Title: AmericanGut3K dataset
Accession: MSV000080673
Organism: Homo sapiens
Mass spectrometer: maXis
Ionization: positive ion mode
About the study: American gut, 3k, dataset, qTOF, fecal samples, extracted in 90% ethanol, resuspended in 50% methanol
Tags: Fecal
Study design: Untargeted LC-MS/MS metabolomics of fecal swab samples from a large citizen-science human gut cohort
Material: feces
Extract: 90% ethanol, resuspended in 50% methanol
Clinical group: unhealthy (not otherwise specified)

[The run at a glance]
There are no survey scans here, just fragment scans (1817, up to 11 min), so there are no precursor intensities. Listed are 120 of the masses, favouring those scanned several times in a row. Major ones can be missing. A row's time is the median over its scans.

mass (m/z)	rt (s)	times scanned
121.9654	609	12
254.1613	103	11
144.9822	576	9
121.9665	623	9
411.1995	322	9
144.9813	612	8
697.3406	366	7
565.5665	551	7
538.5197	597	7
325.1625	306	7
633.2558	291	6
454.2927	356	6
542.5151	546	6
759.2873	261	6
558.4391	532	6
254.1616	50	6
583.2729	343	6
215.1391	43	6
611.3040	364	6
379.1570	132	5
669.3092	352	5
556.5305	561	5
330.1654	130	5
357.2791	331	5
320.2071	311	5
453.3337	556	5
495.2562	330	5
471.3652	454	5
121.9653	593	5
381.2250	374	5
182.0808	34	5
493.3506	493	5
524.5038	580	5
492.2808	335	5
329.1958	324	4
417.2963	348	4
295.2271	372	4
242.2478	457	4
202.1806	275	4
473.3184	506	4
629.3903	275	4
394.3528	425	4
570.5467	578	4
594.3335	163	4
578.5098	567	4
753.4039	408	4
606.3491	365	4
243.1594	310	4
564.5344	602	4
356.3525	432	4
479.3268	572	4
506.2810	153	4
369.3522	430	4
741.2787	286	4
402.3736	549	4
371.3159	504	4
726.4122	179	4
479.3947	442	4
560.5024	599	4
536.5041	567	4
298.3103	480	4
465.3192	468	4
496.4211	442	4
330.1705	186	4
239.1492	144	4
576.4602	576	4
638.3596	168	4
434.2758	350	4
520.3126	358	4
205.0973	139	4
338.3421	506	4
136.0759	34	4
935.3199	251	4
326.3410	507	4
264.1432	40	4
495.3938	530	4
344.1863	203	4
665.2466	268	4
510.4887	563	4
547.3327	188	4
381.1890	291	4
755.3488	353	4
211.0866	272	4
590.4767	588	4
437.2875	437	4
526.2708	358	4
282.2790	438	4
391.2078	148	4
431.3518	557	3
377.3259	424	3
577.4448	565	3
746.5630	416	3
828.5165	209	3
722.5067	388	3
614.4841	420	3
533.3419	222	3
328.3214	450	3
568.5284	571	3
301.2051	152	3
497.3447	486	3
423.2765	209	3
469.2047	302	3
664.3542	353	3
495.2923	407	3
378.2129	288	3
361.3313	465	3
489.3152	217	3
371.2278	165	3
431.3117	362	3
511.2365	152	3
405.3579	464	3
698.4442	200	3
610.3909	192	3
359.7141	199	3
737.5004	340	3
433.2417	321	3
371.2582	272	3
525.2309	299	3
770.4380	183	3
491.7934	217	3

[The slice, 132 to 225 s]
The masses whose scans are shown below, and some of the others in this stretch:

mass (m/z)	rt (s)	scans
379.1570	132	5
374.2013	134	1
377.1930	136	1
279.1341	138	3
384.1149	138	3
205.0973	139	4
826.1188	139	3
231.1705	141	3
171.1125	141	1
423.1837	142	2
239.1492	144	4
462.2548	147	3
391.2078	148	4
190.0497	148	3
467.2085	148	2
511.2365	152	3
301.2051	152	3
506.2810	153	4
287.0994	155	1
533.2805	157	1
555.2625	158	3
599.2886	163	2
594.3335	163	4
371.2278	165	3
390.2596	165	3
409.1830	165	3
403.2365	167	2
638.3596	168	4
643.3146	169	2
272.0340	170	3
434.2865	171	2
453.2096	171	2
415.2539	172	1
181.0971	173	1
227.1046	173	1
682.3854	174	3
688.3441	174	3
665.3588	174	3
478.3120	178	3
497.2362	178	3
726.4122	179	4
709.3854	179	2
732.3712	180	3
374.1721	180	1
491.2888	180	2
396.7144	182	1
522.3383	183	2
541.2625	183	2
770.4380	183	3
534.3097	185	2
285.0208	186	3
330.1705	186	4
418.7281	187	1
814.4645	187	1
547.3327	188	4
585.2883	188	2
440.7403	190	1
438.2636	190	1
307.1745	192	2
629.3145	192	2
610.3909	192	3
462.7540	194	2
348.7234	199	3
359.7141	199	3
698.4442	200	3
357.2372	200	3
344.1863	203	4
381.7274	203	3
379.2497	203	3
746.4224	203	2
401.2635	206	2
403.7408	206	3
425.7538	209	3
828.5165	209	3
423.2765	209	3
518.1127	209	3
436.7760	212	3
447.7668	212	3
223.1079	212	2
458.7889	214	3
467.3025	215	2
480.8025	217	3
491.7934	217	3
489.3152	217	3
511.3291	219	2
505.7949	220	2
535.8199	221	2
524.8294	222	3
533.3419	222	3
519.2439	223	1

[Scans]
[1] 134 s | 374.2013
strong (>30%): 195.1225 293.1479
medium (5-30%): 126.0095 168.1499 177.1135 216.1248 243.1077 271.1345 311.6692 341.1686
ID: By mass alone: 168.1499 C9H18N3+.

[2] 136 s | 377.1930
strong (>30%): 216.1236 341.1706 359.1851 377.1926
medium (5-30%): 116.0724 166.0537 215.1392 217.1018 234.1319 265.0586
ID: Precursor loses 2 H2O to 341.1706, C6H10O5 to 215.1392.

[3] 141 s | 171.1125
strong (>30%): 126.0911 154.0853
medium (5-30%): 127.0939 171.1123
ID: Ion formula probably C8H15N2O2+. This ion alone may not settle the call.
Assigned peaks:
  126.0911 C7H12NO+ (loss of CH3NO)
  154.0853 C8H12NO2+ (loss of NH3)
  171.1123 precursor

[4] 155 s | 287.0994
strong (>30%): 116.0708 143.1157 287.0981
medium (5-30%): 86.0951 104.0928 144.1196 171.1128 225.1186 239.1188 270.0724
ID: Ion formula probably C13H16N2NaO4+. This ion alone may not settle the call.

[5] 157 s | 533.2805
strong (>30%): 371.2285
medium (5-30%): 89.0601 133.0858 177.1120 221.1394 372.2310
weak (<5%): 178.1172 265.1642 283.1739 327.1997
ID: Likely formula C22H44O14 ([M+H]+, ion C22H45O14+).

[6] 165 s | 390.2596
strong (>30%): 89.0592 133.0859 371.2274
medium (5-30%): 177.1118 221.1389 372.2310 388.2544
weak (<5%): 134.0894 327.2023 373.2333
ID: By mass alone: 89.0592 C4H9O2+. Commonly read as 89.0592 (polyethylene glycol unit), though other structures fit.

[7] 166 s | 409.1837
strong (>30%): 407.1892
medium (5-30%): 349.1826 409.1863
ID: Ion formula probably C16H34KO9+. This ion alone may not settle the call. Much of the strong signal is not assigned to this ion.

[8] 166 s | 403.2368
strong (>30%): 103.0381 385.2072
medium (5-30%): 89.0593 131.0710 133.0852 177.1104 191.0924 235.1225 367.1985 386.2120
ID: Reads as magnesium adduct ion (MgC14H36N4O6Na+).

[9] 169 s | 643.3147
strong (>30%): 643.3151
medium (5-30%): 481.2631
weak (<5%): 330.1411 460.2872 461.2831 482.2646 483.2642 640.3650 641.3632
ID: Likely formula C26H52O16 ([M+Na]+, ion C26H52NaO16+).
Possible structures for C26H52O16 [M+Na]+ (probability):
  OCCOCCOCCOCCOCCOCCOCCOCCOCCOCCOC1OC(CO)C(O)C(O)C1O (in silico) (0.16)
  OCCOCCOCCOCCOCCOCCOCCOCCOCCOCCOCC1OC(O)C(O)C(O)C1O (0.05)
  not listed (0.79)

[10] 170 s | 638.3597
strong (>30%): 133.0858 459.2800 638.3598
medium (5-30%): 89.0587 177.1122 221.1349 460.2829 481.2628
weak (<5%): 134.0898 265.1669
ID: Comes out with scan 9, and the two masses fit one molecule, C26H52O16, as [M+Na]+ there and [M+NH4]+ here. So this ion is probably C26H56NO16+.
Assigned peaks:
  89.0587 C4H9O2+
  459.2800 C20H43O11+
  638.3598 precursor

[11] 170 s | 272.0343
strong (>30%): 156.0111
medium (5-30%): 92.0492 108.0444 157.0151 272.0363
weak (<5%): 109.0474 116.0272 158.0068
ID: Formula candidates: C9H10N3O5S+, score 0.41. By mass alone: 108.0444 C6H6NO+, 92.0492 C6H6N+.

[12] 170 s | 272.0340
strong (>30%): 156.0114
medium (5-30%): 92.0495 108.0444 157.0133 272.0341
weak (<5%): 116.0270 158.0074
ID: Formula candidates: C9H10N3O5S+, score 0.49. By mass alone: 108.0444 C6H6NO+, 92.0495 C6H6N+.

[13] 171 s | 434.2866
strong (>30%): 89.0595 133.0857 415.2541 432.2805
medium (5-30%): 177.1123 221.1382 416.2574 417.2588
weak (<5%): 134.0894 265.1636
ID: By mass alone: 89.0595 C4H9O2+. Commonly read as 89.0595 (polyethylene glycol unit), though other structures fit.

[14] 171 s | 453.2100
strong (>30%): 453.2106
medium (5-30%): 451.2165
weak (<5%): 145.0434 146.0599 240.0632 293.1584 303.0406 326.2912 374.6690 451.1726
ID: Ion formula probably C24H31F2O6+. A better scan would help confirm this.

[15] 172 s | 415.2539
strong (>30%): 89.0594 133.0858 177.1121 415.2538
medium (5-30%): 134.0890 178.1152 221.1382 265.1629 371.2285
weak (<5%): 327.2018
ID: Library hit: Nonaethylene glycol; C18H38O10; [M+H]+; OCCOCCOCCOCCOCCOCCOCCOCCOCCO. Class: Organooxygen compounds.
Assigned peaks:
  89.0594 C4H9O2+
  221.1382 C10H21O5+
  327.2018 C14H31O8+ (loss of C4H8O2)
  415.2538 precursor

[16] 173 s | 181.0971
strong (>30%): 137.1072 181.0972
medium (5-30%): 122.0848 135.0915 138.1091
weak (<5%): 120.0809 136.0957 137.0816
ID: Ion formula C9H13N2O2+; adduct and structure open. A better scan would help confirm this.
Assigned peaks:
  120.0809 C8H10N+ (loss of CH3NO2)
  135.0915 C8H11N2+ (loss of CH2O2)
  137.1072 C8H13N2+ (loss of CO2)
  181.0972 precursor

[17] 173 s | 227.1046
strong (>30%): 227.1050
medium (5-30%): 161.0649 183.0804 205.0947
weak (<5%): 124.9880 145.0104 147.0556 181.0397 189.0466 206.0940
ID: Not annotated.

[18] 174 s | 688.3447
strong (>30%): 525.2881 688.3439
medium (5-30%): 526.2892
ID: Ion formula probably C28H56NaO17+. The selected precursor is its M+1 isotope peak.

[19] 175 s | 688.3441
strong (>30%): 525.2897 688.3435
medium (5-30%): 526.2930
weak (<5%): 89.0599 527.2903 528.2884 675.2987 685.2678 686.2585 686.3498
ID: Ion formula probably C28H56NaO17+. The selected precursor is its M+1 isotope peak.

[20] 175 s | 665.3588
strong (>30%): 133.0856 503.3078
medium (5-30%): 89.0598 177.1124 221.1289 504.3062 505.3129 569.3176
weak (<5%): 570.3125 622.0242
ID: Likely formula C28H56O17 ([M+H]+, ion C28H57O17+).

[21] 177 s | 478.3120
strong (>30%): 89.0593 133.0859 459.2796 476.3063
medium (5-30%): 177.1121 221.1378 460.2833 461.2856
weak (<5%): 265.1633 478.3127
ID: By mass alone: 89.0593 C4H9O2+. Commonly read as 89.0593 (polyethylene glycol unit), though other structures fit.

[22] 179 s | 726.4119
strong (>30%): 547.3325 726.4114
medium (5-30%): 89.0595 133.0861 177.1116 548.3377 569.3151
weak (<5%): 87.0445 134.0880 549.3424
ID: Likely formula C30H60O18 ([M+NH4]+, ion C30H64NO18+). Class: Organooxygen compounds.
Assigned peaks:
  87.0445 C4H7O2+
  89.0595 C4H9O2+
  547.3325 C24H51O13+
  726.4114 precursor
Possible structures for C30H60O18 [M+NH4]+ (probability):
  OCCOCCOCCOCCOCCOCCOCCOCCOCCOCCOCCOCCOC1OC(CO)C(O)C(O)C1O (in silico) (0.22)
  not listed (0.78)

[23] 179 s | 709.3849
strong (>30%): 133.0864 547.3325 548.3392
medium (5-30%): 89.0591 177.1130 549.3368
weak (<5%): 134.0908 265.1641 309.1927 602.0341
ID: Appears at about the same time as scan 22, and the two masses fit one molecule, C30H60O18, as [M+NH4]+ there and [M+H]+ here. The ion is then C30H61O18+.
Assigned peaks:
  89.0591 C4H9O2+
  547.3325 C24H51O13+
Possible structures for C30H60O18 [M+H]+ (probability):
  OCCOCCOCCOCCOCCOCCOCCOCCOCCOCCOCCOCCOC1OC(CO)C(O)C(O)C1O (in silico) (0.14)
  not listed (0.86)

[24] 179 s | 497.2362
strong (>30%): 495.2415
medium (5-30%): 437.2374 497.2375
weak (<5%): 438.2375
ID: Ion formula probably C20H42KO11+. This ion alone may not settle the call. Much of the strong signal is not assigned to this ion.

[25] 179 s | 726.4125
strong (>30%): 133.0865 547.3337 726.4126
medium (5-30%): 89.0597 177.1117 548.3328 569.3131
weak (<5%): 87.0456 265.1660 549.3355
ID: Likely formula C30H60O18 ([M+NH4]+, ion C30H64NO18+). Class: Organooxygen compounds.
Assigned peaks:
  89.0597 C4H9O2+
  547.3337 C24H51O13+
  726.4126 precursor
Possible structures for C30H60O18 [M+NH4]+ (probability):
  OCCOCCOCCOCCOCCOCCOCCOCCOCCOCCOCCOCCOC1OC(CO)C(O)C(O)C1O (in silico) (0.22)
  not listed (0.78)

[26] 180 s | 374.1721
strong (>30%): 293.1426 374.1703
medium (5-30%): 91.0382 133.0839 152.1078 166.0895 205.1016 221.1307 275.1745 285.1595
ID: Unknown.

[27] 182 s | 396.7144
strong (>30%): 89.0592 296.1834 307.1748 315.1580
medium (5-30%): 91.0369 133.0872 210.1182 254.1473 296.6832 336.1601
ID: By mass alone: 89.0592 C4H9O2+. Commonly read as 89.0592 (polyethylene glycol unit), though other structures fit.

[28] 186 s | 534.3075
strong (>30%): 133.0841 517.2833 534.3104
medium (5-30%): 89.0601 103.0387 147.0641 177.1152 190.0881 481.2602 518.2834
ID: By mass alone: 103.0387 C4H7O3+, 89.0601 C4H9O2+. Commonly read as 89.0601 (polyethylene glycol unit), though other structures fit.

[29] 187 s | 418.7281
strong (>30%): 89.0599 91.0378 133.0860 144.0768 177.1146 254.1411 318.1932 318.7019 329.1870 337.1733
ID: By mass alone: 144.0768 C5H10N3O2+, 89.0599 C4H9O2+. Commonly read as 89.0599 (polyethylene glycol unit), though other structures fit.

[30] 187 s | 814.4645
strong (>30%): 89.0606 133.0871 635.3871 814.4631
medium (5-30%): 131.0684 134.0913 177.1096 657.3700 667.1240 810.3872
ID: Ion formula probably C34H72NO20+.

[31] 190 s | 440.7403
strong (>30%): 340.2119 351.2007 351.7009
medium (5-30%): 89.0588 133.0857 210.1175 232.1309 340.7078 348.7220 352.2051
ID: No confident match or formula.

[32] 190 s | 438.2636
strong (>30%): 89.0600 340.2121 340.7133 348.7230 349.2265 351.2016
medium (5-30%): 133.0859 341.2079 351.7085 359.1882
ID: By mass alone: 89.0600 C4H9O2+. Commonly read as 89.0600 (polyethylene glycol unit), though other structures fit.

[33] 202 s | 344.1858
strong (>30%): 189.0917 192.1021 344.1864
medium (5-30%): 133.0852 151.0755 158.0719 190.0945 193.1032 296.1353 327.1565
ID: Ion formula probably C20H26NO4+. The call may need more than this one scan.
Assigned peaks:
  151.0755 C9H11O2+
  158.0719 C11H10O+•
  189.0917 C12H13O2+
  192.1021 C11H14NO2+
  344.1864 precursor

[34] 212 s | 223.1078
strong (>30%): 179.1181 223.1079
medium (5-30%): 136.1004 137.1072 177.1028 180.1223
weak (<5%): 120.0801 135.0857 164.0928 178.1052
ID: Likely formula C11H14N2O3 ([M+H]+, ion C11H15N2O3+).
Assigned peaks:
  120.0801 C8H10N+
  137.1072 C8H13N2+ (loss of C3H2O3)
  179.1181 C10H15N2O+ (loss of CO2)
  223.1079 precursor

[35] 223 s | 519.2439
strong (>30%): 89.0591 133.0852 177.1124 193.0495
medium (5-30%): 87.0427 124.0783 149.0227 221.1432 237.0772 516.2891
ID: Likely formula C24H38O12 ([M+H]+, ion C24H39O12+).
Assigned peaks:
  89.0591 C4H9O2+
  149.0227 C8H5O3+
  193.0495 C10H9O4+
Possible structures for C24H38O12 [M+H]+ (probability):
  O=C(OCCOCCOCCOCCO)c1ccc(C(=O)OCCOCCOCCOCCO)cc1 (0.21)
  O=C(OCCOCCOCCOCCO)c1ccccc1C(=O)OCCOCCOCCOCCO (0.12)
  not listed (0.67)

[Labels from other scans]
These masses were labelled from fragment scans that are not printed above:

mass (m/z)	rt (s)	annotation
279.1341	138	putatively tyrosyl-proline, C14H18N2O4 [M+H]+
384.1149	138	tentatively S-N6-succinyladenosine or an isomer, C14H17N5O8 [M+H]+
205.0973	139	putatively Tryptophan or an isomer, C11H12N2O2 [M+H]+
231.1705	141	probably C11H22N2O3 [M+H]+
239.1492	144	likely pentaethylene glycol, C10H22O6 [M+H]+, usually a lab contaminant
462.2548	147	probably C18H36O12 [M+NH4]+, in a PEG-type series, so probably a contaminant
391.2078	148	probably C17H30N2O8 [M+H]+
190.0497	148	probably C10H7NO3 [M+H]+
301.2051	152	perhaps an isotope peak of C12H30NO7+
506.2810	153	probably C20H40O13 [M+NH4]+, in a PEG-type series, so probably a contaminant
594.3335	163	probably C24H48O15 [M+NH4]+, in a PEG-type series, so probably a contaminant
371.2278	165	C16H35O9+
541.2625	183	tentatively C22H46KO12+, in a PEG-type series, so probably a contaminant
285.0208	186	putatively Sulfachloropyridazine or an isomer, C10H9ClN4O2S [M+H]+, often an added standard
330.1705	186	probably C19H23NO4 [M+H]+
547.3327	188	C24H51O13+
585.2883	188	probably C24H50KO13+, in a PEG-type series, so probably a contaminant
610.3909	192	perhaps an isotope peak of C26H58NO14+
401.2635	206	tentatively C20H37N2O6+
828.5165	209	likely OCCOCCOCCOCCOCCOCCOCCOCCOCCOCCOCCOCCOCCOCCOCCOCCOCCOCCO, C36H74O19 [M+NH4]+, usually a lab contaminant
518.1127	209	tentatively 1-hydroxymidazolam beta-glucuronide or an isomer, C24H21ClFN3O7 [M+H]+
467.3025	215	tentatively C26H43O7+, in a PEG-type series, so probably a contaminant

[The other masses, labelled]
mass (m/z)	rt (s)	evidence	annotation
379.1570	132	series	likely a PEG-type polymer or detergent, in a series 44.026 Da apart in neutral mass
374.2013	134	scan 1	no label
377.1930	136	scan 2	no label
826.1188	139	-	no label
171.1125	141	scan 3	tentatively C8H15N2O2+
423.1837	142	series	likely a PEG-type polymer or detergent, in a series 44.026 Da apart in neutral mass
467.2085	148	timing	probably [M+Na]+ of the molecule that gives 462.2548 (C18H36O12), in a PEG-type series, so probably a contaminant
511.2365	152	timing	probably [M+Na]+ of the molecule that gives 506.2810 (C20H40O13), in a PEG-type series, so probably a contaminant
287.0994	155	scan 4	tentatively C13H16N2NaO4+
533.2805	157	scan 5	probably C22H44O14 [M+H]+
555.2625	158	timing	probably [M+Na]+ of the molecule that gives 533.2805 (C22H44O14)
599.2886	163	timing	probably [M+Na]+ of the molecule that gives 594.3335 (C24H48O15), in a PEG-type series, so probably a contaminant
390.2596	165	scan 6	no label
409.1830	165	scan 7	tentatively C16H34KO9+ (the spectrum may be mixed), in a PEG-type series, so probably a contaminant
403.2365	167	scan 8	probably a magnesium adduct ion
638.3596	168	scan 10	probably C26H52O16 [M+NH4]+, in a PEG-type series, so probably a contaminant
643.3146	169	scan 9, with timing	probably [M+Na]+ of the molecule that gives 638.3596 (C26H52O16), in a PEG-type series, so probably a contaminant
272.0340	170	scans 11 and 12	no label
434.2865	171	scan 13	no label
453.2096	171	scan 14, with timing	tentatively C24H31F2O6+, though it may just be [M+K]+ of the molecule that gives 415.2539 (putatively Nonaethylene glycol), usually a lab contaminant
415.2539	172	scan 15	putatively Nonaethylene glycol, C18H38O10 [M+H]+, usually a lab contaminant
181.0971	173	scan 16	probably C9H13N2O2+
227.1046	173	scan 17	no label
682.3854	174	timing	probably [M+NH4]+ of the molecule that gives 665.3588 (C28H56O17)
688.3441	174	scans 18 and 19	perhaps an isotope peak of C28H56NaO17+
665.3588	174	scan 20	probably C28H56O17 [M+H]+
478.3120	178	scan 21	no label
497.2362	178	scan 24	tentatively C20H42KO11+ (the spectrum may be mixed), in a PEG-type series, so probably a contaminant
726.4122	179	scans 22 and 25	probably C30H60O18 [M+NH4]+, in a PEG-type series, so probably a contaminant
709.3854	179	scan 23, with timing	probably [M+H]+ of the molecule that gives 726.4122 (C30H60O18), in a PEG-type series, so probably a contaminant
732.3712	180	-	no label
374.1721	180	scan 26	no label
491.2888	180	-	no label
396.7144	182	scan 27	no label
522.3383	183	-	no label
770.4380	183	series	likely a PEG-type polymer or detergent, in a series 44.026 Da apart in neutral mass
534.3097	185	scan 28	no label
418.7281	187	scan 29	no label
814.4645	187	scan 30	tentatively C34H72NO20+, in a PEG-type series, so probably a contaminant
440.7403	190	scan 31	no label
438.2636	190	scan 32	no label
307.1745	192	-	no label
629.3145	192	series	likely a PEG-type polymer or detergent, in a series 44.026 Da apart in neutral mass
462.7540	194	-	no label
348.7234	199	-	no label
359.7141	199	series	likely a PEG-type polymer or detergent, in a series 44.026 Da apart in neutral mass
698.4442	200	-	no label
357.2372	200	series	likely a PEG-type polymer or detergent, in a series 44.026 Da apart in neutral mass
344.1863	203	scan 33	tentatively C20H26NO4+
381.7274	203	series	likely a PEG-type polymer or detergent, in a series 44.026 Da apart in neutral mass
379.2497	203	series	likely a PEG-type polymer or detergent, in a series 44.026 Da apart in neutral mass
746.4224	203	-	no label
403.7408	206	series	likely a PEG-type polymer or detergent, in a series 44.026 Da apart in neutral mass
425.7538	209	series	likely a PEG-type polymer or detergent, in a series 44.026 Da apart in neutral mass
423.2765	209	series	likely a PEG-type polymer or detergent, in a series 44.026 Da apart in neutral mass
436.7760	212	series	likely a PEG-type polymer or detergent, in a series 44.026 Da apart in neutral mass
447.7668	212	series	likely a PEG-type polymer or detergent, in a series 44.026 Da apart in neutral mass
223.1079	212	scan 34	probably C11H14N2O3 [M+H]+
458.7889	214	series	likely a PEG-type polymer or detergent, in a series 44.026 Da apart in neutral mass
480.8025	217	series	likely a PEG-type polymer or detergent, in a series 44.026 Da apart in neutral mass
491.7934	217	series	likely a PEG-type polymer or detergent, in a series 44.026 Da apart in neutral mass
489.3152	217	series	likely a PEG-type polymer or detergent, in a series 44.026 Da apart in neutral mass
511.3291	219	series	likely a PEG-type polymer or detergent, in a series 44.026 Da apart in neutral mass
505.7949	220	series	likely a PEG-type polymer or detergent, in a series 44.026 Da apart in neutral mass
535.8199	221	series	likely a PEG-type polymer or detergent, in a series 44.026 Da apart in neutral mass
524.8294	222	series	likely a PEG-type polymer or detergent, in a series 44.026 Da apart in neutral mass
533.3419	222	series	likely a PEG-type polymer or detergent, in a series 44.026 Da apart in neutral mass
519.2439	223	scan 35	probably C24H38O12 [M+H]+

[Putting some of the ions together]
- At 147 s, 2 masses probably come from one molecule, C18H36O12, in a PEG-type series, so probably a contaminant: 462.2548 [M+NH4]+ and 467.2085 [M+Na]+.
- At 153 s, 2 masses probably come from one molecule, C20H40O13, in a PEG-type series, so probably a contaminant: 506.2810 [M+NH4]+ and 511.2365 [M+Na]+.
- At 157 s, 2 masses probably come from one molecule, C22H44O14: 533.2805 [M+H]+ and 555.2625 [M+Na]+.
- At 163 s, 2 masses probably come from one molecule, C24H48O15, in a PEG-type series, so probably a contaminant: 594.3335 [M+NH4]+ and 599.2886 [M+Na]+.
- At 168 s, 2 masses probably come from one molecule, C26H52O16, in a PEG-type series, so probably a contaminant: 638.3596 [M+NH4]+ and 643.3146 [M+Na]+.
- At 174 s, 2 masses probably come from one molecule, C28H56O17: 665.3588 [M+H]+ and 682.3854 [M+NH4]+.
- At 179 s, 2 masses probably come from one molecule, C30H60O18, in a PEG-type series, so probably a contaminant: 726.4122 [M+NH4]+ and 709.3854 [M+H]+.